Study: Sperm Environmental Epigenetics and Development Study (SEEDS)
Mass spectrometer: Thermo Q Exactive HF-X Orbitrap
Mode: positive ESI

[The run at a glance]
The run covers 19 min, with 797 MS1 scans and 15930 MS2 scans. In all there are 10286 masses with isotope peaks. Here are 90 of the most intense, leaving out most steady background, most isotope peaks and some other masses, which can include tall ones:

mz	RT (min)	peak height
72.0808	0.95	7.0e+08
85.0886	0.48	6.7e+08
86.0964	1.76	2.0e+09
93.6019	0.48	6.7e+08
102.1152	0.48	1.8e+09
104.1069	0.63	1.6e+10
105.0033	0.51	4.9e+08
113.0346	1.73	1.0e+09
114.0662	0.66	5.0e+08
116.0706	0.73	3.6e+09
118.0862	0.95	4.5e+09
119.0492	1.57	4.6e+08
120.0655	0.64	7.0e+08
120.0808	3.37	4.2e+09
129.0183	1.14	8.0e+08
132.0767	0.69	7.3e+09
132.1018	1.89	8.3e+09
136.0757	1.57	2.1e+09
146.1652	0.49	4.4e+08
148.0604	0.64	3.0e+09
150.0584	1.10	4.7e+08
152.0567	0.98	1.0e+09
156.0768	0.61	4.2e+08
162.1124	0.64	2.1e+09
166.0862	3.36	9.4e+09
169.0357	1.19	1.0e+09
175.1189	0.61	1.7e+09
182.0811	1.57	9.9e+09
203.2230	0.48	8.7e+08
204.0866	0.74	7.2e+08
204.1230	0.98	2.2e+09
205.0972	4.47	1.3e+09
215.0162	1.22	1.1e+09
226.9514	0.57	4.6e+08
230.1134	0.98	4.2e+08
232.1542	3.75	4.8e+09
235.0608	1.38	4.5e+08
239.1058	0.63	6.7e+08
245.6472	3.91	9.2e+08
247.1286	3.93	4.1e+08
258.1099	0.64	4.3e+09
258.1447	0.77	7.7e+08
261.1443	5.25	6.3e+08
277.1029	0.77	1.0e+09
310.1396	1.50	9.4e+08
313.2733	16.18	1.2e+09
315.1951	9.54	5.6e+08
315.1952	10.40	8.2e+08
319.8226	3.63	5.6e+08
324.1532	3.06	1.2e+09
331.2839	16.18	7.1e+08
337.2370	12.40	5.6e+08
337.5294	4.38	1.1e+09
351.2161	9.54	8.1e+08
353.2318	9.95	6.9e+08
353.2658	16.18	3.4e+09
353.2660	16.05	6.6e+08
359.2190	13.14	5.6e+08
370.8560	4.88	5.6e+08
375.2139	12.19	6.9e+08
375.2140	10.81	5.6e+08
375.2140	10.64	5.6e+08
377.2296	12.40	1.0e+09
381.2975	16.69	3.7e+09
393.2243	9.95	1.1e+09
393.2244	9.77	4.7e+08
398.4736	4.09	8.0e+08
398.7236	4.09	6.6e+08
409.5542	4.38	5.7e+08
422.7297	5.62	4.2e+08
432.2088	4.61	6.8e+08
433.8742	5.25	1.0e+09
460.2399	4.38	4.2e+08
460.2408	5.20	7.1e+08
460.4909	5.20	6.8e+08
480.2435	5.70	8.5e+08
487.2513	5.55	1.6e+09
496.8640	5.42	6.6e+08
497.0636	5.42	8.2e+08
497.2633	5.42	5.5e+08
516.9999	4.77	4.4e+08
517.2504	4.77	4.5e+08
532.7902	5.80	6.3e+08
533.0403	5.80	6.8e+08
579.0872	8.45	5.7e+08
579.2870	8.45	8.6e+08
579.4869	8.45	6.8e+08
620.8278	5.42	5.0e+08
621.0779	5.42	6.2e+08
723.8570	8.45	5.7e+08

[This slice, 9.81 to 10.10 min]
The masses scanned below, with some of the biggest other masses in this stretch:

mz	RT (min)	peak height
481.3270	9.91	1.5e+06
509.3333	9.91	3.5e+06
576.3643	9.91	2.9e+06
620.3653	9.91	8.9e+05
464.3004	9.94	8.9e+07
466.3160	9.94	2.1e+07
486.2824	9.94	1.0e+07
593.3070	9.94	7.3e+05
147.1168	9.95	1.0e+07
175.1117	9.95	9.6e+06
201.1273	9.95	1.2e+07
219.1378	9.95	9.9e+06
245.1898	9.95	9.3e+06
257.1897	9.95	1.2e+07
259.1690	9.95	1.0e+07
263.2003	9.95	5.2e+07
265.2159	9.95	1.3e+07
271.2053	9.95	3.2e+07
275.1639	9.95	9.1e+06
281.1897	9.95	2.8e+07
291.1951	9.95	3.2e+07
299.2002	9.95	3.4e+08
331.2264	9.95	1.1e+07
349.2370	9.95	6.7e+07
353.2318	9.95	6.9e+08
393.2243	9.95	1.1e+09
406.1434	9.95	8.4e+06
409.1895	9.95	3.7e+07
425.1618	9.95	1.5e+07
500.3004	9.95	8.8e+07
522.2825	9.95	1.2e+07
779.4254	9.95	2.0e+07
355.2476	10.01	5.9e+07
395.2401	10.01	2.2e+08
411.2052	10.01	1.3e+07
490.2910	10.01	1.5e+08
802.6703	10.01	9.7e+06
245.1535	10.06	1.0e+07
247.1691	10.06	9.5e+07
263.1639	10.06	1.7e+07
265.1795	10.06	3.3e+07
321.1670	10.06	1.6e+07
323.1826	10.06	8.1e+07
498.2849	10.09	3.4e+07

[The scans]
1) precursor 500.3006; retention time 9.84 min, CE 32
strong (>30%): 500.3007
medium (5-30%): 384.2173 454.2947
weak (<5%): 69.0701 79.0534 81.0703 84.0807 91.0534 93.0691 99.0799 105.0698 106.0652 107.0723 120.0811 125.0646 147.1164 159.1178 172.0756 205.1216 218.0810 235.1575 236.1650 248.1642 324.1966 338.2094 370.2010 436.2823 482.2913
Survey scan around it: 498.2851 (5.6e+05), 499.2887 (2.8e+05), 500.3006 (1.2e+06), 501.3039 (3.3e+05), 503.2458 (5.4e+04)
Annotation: Composition C29H42NO6+; not identified further. Confidence 0.99.
Peak assignments:
  69.0701 = C5H9+
  79.0534 = C6H7+
  81.0703 = C6H9+
  84.0807 = C5H10N+
  91.0534 = C7H7+
  93.0691 = C7H9+
  99.0799 = C6H11O+
  105.0698 = C8H9+
  106.0652 = C7H8N+
  120.0811 = C8H10N+
  147.1164 = C11H15+
  159.1178 = C12H15+
  172.0756 = C11H10NO+
  205.1216 = C13H17O2+
  218.0810 = C12H12NO3+
  235.1575 = C14H21NO2+•
  236.1650 = C14H22NO2+
  248.1642 = C15H22NO2+
  324.1966 = C21H26NO2+
  338.2094 = C19H30O5+•
  370.2010 = C22H28NO4+
  384.2173 = C23H30NO4+
  436.2823 = C25H40O6+•
  454.2947 = C28H40NO4+ loss of CH2O2
  482.2913 = C29H40NO5+ loss of H2O
  500.3007 = C29H42NO6+ precursor

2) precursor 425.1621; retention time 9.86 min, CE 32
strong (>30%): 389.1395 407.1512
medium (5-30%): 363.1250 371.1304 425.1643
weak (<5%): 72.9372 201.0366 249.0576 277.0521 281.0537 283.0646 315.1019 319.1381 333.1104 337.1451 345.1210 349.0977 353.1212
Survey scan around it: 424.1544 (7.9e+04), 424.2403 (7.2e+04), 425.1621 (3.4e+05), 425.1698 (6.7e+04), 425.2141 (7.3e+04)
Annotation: Losses from the precursor: H2O to 407.1512, 3 H2O to 371.1304.

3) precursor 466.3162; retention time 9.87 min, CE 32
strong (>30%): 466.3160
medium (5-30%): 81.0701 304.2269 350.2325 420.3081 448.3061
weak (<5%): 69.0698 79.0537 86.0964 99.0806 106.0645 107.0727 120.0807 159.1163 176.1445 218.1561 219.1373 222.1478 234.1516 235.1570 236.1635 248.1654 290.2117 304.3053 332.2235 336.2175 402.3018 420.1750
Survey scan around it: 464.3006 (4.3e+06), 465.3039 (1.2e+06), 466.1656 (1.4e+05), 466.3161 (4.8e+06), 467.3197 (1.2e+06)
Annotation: Composition C26H44NO6+; not identified further. Confidence 0.90.
Peak assignments:
  69.0698 = C5H9+
  81.0701 = C6H9+
  86.0964 = C5H12N+
  99.0806 = C6H11O+
  120.0807 = C8H10N+
  176.1445 = C12H18N+
  235.1570 = C14H21NO2+•
  290.2117 = C18H28NO2+
  304.2269 = C19H30NO2+
  336.2175 = C19H30NO4+
  350.2325 = C20H32NO4+
  402.3018 = C25H40NO3+ loss of CH2O2 + H2O
  448.3061 = C26H42NO5+ loss of H2O
  466.3160 = C26H44NO6+ precursor

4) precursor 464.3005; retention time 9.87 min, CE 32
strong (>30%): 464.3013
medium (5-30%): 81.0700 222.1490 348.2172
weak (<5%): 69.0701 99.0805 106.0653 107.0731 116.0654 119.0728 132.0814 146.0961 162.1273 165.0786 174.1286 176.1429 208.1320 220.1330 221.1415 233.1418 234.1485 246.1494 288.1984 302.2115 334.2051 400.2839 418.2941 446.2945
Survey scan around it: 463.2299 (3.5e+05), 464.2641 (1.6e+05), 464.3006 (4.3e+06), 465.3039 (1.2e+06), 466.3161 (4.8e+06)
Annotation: Composition C26H42NO6+; not identified further. Confidence 0.97.
Peak assignments:
  81.0700 = C6H9+
  99.0805 = C6H11O+
  106.0653 = C7H8N+
  119.0728 = C8H9N+•
  132.0814 = C9H10N+
  146.0961 = C10H12N+
  165.0786 = C9H11NO2+•
  176.1429 = C12H18N+
  220.1330 = C13H18NO2+
  221.1415 = C13H19NO2+•
  222.1490 = C13H20NO2+
  234.1485 = C14H20NO2+
  246.1494 = C15H20NO2+
  302.2115 = C19H28NO2+
  348.2172 = C20H30NO4+
  400.2839 = C25H38NO3+ loss of CH2O2 + H2O
  418.2941 = C25H40NO4+ loss of CH2O2
  464.3013 = C26H42NO6+ precursor

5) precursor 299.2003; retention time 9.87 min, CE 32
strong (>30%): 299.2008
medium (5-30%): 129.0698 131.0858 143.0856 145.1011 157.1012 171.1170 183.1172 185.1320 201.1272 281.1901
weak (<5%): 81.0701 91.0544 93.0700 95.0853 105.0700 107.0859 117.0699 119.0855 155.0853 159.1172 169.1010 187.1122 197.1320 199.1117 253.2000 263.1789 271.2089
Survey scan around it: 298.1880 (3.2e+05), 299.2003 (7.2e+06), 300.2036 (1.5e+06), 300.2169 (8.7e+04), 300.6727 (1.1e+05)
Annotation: Composition C20H27O2+; not identified further. Confidence 1.00.
Peak assignments:
  81.0701 = C6H9+
  91.0544 = C7H7+
  93.0700 = C7H9+
  95.0853 = C7H11+
  105.0700 = C8H9+
  107.0859 = C8H11+
  117.0699 = C9H9+
  119.0855 = C9H11+
  129.0698 = C10H9+
  131.0858 = C10H11+
  143.0856 = C11H11+
  145.1011 = C11H13+
  155.0853 = C12H11+
  157.1012 = C12H13+
  159.1172 = C12H15+
  169.1010 = C13H13+
  171.1170 = C13H15+
  183.1172 = C14H15+
  185.1320 = C14H17+
  187.1122 = C13H15O+
  197.1320 = C15H17+
  199.1117 = C14H15O+
  201.1272 = C14H17O+ loss of C6H10O
  263.1789 = C20H23+ loss of 2 H2O
  281.1901 = C20H25O+ loss of H2O
  299.2008 = C20H27O2+ precursor

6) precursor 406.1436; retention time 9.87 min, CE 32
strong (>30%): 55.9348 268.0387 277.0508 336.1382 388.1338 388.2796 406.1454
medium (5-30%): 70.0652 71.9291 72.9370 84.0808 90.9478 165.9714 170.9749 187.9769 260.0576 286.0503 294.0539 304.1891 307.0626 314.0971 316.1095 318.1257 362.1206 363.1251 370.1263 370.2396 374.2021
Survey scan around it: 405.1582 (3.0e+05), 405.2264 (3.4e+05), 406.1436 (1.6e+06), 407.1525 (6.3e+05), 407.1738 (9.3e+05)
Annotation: Reads as iron adduct ion (FeC17H33NO4Cl+). Confidence 0.77.

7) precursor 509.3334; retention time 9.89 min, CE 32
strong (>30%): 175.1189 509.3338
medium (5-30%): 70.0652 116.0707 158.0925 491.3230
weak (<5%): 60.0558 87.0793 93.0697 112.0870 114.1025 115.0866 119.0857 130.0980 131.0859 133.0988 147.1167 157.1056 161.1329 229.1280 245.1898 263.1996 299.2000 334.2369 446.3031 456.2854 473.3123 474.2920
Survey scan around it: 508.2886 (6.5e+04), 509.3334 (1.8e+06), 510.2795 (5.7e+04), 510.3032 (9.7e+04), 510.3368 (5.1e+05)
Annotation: Ion C26H45N4O6+, likely [M+H]+ of C26H44N4O6; structure open. Confidence 0.95.
Possible structures for C26H44N4O6 [M+H]+ (probability):
  CCCCCC(O)C=CC1C(O)CC(=O)C1CC=CCCCC(=O)NC(CCCNC(=N)N)C(=O)O (in silico): 7%
  CCCCCC(O)C=CC1OC2CC(O2)C1CC=CCCCC(=O)NC(CCCNC(=N)N)C(=O)O (in silico): 3%
  something else: 90%
Peak assignments:
  70.0652 = C4H8N+
  93.0697 = C7H9+
  112.0870 = C5H10N3+
  114.1025 = C5H12N3+
  115.0866 = C5H11N2O+
  116.0707 = C5H10NO2+
  119.0857 = C9H11+
  130.0980 = C5H12N3O+
  131.0859 = C10H11+
  147.1167 = C11H15+
  158.0925 = C6H12N3O2+
  161.1329 = C12H17+
  175.1189 = C6H15N4O2+
  245.1898 = C17H25O+
  299.2000 = C20H27O2+
  334.2369 = C20H32NO3+
  446.3031 = C25H40N3O4+ loss of CH5NO2
  456.2854 = C26H38N3O4+ loss of 2 H2O + NH3
  473.3123 = C26H41N4O4+ loss of 2 H2O
  491.3230 = C26H43N4O5+ loss of H2O
  509.3338 = C26H45N4O6+ precursor

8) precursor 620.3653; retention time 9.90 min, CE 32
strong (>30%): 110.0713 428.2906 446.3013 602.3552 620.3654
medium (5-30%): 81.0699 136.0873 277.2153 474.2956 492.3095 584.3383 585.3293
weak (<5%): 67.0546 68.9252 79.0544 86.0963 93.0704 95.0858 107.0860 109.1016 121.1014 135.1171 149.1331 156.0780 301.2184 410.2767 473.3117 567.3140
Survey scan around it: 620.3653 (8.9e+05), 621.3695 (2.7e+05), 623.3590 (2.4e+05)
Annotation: Ion formula probably C31H50N5O8+. Another ion of the same compound would help confirm this. Confidence 0.67.
Peak assignments:
  67.0546 = C5H7+
  81.0699 = C6H9+
  93.0704 = C7H9+
  95.0858 = C7H11+
  110.0713 = C5H8N3+
  136.0873 = C7H10N3+
  428.2906 = C25H38N3O3+
  446.3013 = C25H40N3O4+
  474.2956 = C26H40N3O5+
  585.3293 = C31H45N4O7+ loss of H2O + NH3
  602.3552 = C31H48N5O7+ loss of H2O
  620.3654 = C31H50N5O8+ precursor

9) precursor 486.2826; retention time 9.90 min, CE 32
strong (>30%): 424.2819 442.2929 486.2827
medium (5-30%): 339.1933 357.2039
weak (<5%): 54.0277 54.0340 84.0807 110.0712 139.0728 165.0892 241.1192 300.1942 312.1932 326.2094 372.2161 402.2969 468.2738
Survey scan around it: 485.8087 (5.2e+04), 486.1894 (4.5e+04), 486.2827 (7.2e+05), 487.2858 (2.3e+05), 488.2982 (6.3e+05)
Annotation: Ion C26H41NNaO6+, likely [M+Na]+ of C26H41NO6; structure open. Confidence 0.83.
Peak assignments:
  312.1932 = C18H27NNaO2+
  326.2094 = C19H29NNaO2+
  339.1933 = C20H28NaO3+
  357.2039 = C20H30NaO4+
  402.2969 = C23H41NNaO3+ loss of C3O3
  424.2819 = C25H39NNaO3+ loss of CH2O3
  442.2929 = C25H41NNaO4+ loss of CO2
  468.2738 = C26H39NNaO5+ loss of H2O
  486.2827 = C26H41NNaO6+ precursor

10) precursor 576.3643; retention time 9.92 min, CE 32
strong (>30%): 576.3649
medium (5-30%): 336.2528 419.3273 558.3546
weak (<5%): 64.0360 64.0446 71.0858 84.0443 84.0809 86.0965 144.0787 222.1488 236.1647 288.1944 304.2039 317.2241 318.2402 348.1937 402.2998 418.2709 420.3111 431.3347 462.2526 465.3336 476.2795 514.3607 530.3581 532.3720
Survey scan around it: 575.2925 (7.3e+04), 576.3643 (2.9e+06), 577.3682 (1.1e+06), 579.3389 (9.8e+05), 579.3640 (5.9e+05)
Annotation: Ion formula probably C31H50N3O7+. Confidence 0.83.
Peak assignments:
  71.0858 = C5H11+
  84.0443 = C4H6NO+
  84.0809 = C5H10N+
  86.0965 = C5H12N+
  222.1488 = C13H20NO2+
  236.1647 = C14H22NO2+
  336.2528 = C20H34NO3+
  402.2998 = C25H40NO3+
  418.2709 = C23H36N3O4+
  419.3273 = C25H43N2O3+
  420.3111 = C25H42NO4+
  465.3336 = C26H45N2O5+
  476.2795 = C30H38NO4+
  530.3581 = C30H48N3O5+ loss of CH2O2
  558.3546 = C31H48N3O6+ loss of H2O
  576.3649 = C31H50N3O7+ precursor

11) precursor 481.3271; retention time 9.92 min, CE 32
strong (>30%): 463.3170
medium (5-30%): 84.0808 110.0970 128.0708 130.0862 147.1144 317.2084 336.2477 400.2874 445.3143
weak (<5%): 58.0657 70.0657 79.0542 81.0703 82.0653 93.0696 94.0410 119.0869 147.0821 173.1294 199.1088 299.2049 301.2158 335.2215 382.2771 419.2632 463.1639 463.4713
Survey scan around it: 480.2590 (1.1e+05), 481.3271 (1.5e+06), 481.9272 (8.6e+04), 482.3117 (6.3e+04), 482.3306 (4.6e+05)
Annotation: Composition C26H45N2O6+; not identified further. Another ion of the same compound would help confirm this. Confidence 0.97.
Peak assignments:
  81.0703 = C6H9+
  84.0808 = C5H10N+
  110.0970 = C7H12N+
  128.0708 = C6H10NO2+
  130.0862 = C6H12NO2+
  173.1294 = C8H17N2O2+
  301.2158 = C20H29O2+
  317.2084 = C15H29N2O5+
  463.3170 = C26H43N2O5+ loss of H2O

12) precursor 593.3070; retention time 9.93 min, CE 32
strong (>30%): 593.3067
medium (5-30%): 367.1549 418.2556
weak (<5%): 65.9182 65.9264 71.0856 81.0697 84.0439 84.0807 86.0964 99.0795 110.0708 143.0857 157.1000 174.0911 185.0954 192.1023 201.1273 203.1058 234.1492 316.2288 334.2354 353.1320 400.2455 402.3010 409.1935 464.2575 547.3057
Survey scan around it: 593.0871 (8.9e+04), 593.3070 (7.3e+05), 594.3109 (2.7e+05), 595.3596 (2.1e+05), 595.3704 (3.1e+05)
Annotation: Fragments with one fitting formula: 143.0857 C11H11+, 110.0708 C5H8N3+, 86.0964 C5H12N+, 84.0807 C5H10N+, 84.0439 C4H6NO+, 81.0697 C6H9+, 71.0856 C5H11+. Commonly read as 110.0708 (histidine immonium), 86.0964 (leucine or isoleucine immonium), 84.0807 (lysine or pipecolate immonium), though other structures fit.

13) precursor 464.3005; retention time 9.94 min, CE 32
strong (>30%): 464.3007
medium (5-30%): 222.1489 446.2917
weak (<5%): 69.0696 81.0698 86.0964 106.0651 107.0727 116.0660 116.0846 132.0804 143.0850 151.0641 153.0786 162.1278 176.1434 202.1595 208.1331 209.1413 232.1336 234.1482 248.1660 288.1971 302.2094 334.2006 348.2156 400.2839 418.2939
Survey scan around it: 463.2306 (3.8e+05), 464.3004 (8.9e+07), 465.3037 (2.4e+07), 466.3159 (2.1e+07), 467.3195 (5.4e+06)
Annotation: Elutes with scan 9, and together they fit one molecule, C26H41NO6, as [M+Na]+ there and [M+H]+ here. So this ion is probably C26H42NO6+.
Peak assignments:
  69.0696 = C5H9+
  81.0698 = C6H9+
  86.0964 = C5H12N+
  106.0651 = C7H8N+
  132.0804 = C9H10N+
  143.0850 = C11H11+
  153.0786 = C8H11NO2+•
  162.1278 = C11H16N+
  176.1434 = C12H18N+
  202.1595 = C14H20N+
  208.1331 = C12H18NO2+
  222.1489 = C13H20NO2+
  232.1336 = C14H18NO2+
  234.1482 = C14H20NO2+
  288.1971 = C18H26NO2+
  334.2006 = C19H28NO4+
  400.2839 = C25H38NO3+ loss of CH2O2 + H2O
  418.2939 = C25H40NO4+ loss of CH2O2
  446.2917 = C26H40NO5+ loss of H2O
  464.3007 = C26H42NO6+ precursor

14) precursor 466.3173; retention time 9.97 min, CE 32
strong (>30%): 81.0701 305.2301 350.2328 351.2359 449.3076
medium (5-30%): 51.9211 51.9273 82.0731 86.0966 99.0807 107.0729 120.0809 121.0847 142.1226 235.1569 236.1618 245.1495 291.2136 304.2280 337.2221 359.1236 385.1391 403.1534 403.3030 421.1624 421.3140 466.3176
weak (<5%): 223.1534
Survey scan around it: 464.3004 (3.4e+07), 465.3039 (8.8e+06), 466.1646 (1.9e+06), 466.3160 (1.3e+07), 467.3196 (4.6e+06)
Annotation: Ion formula probably C26H44NO6+. This scan alone may not settle the call.

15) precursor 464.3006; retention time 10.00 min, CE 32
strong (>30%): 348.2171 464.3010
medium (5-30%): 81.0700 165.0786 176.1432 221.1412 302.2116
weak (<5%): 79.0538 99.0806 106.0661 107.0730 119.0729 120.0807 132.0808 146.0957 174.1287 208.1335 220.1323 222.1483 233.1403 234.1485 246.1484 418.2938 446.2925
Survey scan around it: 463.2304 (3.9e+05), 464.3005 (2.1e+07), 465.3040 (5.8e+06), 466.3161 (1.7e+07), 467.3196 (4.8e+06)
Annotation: Elutes with scan 9, and together they fit one molecule, C26H41NO6, as [M+Na]+ there and [M+H]+ here. So this ion is probably C26H42NO6+.
Peak assignments:
  81.0700 = C6H9+
  99.0806 = C6H11O+
  106.0661 = C7H8N+
  132.0808 = C9H10N+
  165.0786 = C9H11NO2+•
  176.1432 = C12H18N+
  222.1483 = C13H20NO2+
  234.1485 = C14H20NO2+
  302.2116 = C19H28NO2+
  348.2171 = C20H30NO4+
  464.3010 = C26H42NO6+ precursor

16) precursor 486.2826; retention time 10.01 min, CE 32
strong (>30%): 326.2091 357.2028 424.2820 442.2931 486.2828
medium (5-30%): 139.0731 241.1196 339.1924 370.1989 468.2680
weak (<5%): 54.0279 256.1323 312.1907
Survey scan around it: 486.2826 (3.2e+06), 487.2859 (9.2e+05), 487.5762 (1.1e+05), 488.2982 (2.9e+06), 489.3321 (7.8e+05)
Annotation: Ion C26H41NNaO6+, likely [M+Na]+ of C26H41NO6; structure open. Confidence 0.83.
Peak assignments:
  139.0731 = C6H12NaO2+
  241.1196 = C14H18NaO2+
  326.2091 = C19H29NNaO2+
  339.1924 = C20H28NaO3+
  357.2028 = C20H30NaO4+
  370.1989 = C20H29NNaO4+
  424.2820 = C25H39NNaO3+ loss of CH2O3
  442.2931 = C25H41NNaO4+ loss of CO2
  486.2828 = C26H41NNaO6+ precursor

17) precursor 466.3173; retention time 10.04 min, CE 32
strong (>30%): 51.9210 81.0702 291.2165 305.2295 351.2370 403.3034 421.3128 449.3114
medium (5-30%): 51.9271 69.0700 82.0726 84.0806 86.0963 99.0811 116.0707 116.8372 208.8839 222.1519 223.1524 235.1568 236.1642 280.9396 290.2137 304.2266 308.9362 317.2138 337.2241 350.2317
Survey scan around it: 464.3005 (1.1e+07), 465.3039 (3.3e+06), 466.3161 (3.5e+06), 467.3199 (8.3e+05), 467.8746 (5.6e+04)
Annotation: Ion formula probably C26H44NO6+. This scan alone may not settle the call.

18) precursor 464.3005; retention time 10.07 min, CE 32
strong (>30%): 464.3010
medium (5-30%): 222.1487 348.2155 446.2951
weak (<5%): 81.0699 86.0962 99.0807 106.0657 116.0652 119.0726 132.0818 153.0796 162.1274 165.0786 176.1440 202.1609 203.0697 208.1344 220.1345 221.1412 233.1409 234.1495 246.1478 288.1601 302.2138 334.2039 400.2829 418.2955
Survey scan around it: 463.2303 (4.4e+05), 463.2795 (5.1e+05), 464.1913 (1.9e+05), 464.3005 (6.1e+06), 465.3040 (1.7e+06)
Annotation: Elutes with scan 9, and the two masses fit one molecule, C26H41NO6, as [M+Na]+ there and [M+H]+ here. The ion is then C26H42NO6+.
Peak assignments:
  81.0699 = C6H9+
  86.0962 = C5H12N+
  99.0807 = C6H11O+
  106.0657 = C7H8N+
  119.0726 = C8H9N+•
  132.0818 = C9H10N+
  162.1274 = C11H16N+
  165.0786 = C9H11NO2+•
  176.1440 = C12H18N+
  203.0697 = C12H11O3+
  222.1487 = C13H20NO2+
  233.1409 = C14H19NO2+•
  234.1495 = C14H20NO2+
  288.1601 = C17H22NO3+
  418.2955 = C25H40NO4+ loss of CH2O2
  464.3010 = C26H42NO6+ precursor

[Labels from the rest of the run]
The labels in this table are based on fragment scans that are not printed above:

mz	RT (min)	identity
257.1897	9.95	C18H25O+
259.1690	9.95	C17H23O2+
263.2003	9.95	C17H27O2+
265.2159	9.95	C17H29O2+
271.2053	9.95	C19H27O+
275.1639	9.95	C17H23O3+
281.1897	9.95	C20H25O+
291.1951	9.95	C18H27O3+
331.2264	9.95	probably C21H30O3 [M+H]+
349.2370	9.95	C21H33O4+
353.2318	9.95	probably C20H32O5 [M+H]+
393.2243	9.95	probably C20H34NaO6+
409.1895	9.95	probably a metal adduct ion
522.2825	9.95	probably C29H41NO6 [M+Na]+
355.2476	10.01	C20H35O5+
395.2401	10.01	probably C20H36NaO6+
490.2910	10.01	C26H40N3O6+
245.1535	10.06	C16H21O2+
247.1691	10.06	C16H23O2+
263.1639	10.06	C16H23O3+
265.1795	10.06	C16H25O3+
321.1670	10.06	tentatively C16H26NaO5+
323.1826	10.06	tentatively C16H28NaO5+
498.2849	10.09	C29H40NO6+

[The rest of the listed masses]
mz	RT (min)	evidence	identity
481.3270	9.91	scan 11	probably C26H45N2O6+
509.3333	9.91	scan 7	probably C26H44N4O6 [M+H]+
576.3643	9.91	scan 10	tentatively C31H50N3O7+
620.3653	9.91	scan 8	tentatively C31H50N5O8+
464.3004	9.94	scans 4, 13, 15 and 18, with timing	probably [M+H]+ of the molecule that gives 486.2824 (C26H41NO6)
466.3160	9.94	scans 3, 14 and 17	C26H44NO6+
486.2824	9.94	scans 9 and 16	probably C26H41NO6 [M+Na]+
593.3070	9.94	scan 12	unlabelled
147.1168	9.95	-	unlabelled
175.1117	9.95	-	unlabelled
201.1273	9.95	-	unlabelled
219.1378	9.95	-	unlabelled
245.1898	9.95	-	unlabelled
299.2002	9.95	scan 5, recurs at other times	C20H27O2+ (perhaps background, or a peak's tail)
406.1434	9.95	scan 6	probably an iron adduct ion
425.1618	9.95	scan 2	unlabelled
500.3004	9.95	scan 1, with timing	probably [M+H]+ of the molecule that gives 522.2825 (C29H41NO6)
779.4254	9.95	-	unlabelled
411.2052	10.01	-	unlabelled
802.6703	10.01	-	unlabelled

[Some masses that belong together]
- At 9.94 min, 2 masses probably come from one molecule, C26H41NO6: 486.2824 [M+Na]+ and 464.3004 [M+H]+.
- At 9.95 min, 2 masses probably come from one molecule, C29H41NO6: 522.2825 [M+Na]+ and 500.3004 [M+H]+.